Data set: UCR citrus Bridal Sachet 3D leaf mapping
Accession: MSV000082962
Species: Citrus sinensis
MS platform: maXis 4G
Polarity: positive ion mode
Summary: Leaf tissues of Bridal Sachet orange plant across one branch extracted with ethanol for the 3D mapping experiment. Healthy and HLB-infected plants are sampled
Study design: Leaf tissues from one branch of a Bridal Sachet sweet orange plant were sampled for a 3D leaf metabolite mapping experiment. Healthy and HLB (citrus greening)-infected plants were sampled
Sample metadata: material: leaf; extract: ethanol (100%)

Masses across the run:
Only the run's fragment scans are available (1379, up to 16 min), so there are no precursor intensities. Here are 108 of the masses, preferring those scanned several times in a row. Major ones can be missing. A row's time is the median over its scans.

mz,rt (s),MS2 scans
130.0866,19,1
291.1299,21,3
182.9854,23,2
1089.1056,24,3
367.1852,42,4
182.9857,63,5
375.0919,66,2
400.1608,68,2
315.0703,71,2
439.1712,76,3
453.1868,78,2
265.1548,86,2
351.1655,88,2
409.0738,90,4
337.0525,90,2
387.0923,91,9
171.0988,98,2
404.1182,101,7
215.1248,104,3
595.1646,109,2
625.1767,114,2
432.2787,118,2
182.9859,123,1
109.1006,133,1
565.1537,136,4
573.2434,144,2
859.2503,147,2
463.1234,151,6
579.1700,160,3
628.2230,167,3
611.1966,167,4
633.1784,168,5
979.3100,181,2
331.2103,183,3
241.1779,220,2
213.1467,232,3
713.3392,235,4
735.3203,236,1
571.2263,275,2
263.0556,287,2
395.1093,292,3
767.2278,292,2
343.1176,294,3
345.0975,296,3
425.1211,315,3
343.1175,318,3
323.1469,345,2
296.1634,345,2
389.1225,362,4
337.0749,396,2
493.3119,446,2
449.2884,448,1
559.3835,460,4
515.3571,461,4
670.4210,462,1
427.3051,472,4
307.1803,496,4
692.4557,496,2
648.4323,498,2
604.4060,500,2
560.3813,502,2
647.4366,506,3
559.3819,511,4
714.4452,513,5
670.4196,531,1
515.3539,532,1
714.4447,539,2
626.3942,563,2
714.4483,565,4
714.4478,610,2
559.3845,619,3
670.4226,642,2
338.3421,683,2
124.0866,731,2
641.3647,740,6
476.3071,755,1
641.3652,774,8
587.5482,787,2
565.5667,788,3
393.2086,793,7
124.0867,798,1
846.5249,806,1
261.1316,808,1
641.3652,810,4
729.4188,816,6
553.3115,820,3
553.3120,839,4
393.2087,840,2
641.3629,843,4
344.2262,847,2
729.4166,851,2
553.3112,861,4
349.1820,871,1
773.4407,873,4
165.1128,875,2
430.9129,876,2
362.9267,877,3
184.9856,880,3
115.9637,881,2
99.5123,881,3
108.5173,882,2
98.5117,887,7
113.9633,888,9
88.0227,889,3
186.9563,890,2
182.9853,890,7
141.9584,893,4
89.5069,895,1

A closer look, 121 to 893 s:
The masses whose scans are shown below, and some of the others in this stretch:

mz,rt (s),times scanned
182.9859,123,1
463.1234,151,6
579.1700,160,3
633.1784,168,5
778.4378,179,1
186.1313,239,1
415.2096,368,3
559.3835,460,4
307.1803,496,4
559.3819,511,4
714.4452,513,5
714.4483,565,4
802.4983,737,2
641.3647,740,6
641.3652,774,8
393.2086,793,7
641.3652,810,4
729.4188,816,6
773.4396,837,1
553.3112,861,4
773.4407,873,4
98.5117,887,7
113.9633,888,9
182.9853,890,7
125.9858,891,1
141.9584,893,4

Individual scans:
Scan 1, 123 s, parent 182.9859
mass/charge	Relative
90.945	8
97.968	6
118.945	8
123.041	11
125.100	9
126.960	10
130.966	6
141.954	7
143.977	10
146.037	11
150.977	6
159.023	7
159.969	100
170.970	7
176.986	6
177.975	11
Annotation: Likely inorganic or metal-containing ion. A better scan would help confirm this. Estimated probability 0.78.

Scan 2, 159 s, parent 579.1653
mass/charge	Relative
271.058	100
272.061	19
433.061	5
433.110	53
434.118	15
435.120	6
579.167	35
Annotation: Mass differences fit C6H10O4 to 433.110. Tentatively Isorhoifolin, CC1OC(OCC2OC(Oc3cc(O)c4c(=O)cc(-c5ccc(O)cc5)oc4c3)C(O)C(O)C2O)C(O)C(O)C1O or a related isomer (C27H30O14, [M+H]+). Estimated probability 0.66.

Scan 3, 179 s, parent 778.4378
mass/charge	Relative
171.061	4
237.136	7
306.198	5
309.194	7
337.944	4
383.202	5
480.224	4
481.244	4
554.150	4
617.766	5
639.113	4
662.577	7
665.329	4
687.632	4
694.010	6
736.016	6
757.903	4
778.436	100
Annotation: Tentative composition C32H69NNaO18+. Another ion of the same compound would help confirm this.

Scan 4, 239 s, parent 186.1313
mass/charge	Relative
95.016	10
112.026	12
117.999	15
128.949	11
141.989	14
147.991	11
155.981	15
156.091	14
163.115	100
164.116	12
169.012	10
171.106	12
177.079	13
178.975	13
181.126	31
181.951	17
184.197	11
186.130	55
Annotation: Unknown.

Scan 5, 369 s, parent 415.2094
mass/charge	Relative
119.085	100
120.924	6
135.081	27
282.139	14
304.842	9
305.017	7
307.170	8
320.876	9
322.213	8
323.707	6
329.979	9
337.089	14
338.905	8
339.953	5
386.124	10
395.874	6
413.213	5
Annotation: Likely formula C24H30O6 ([M+H]+, ion C24H31O6+). A better scan would help confirm this. Estimated probability 0.76.

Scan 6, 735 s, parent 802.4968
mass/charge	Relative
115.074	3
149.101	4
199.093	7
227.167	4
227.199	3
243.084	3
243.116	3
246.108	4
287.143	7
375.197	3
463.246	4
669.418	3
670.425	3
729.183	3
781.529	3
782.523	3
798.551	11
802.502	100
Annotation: No confident match or formula.

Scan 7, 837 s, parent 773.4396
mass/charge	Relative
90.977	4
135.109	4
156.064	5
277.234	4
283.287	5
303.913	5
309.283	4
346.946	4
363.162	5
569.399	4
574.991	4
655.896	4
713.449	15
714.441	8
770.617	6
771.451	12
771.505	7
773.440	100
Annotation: Tentative composition C41H66NaO12+. A better scan would help confirm this.

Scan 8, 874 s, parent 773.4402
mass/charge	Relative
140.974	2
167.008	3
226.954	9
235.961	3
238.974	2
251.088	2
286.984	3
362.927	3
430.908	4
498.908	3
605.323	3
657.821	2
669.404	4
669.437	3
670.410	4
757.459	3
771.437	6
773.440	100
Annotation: Tentative composition C41H66NaO12+. A better scan would help confirm this.

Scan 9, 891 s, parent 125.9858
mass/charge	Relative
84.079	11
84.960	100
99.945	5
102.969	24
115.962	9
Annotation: Reads as calcium adduct ion (CaC3H4NO2+). Estimated probability 0.74.

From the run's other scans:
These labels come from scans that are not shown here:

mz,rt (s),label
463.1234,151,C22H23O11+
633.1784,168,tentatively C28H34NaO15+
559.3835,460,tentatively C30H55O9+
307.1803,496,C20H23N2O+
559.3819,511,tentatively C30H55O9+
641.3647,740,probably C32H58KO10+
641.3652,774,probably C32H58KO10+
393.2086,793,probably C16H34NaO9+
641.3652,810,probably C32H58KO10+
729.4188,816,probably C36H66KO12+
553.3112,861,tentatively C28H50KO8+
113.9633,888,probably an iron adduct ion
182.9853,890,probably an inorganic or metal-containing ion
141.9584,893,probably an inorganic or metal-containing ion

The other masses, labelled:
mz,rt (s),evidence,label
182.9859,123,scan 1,probably an inorganic or metal-containing ion
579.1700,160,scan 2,"tentatively Isorhoifolin or an isomer, C27H30O14 [M+H]+"
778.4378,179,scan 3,tentatively C32H69NNaO18+
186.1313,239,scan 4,no label
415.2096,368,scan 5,probably C24H30O6 [M+H]+
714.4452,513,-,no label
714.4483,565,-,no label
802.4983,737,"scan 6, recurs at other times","no label (perhaps background, or a peak's tail)"
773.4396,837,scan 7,tentatively C41H66NaO12+
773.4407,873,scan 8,tentatively C41H66NaO12+
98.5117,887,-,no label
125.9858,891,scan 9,probably a calcium adduct ion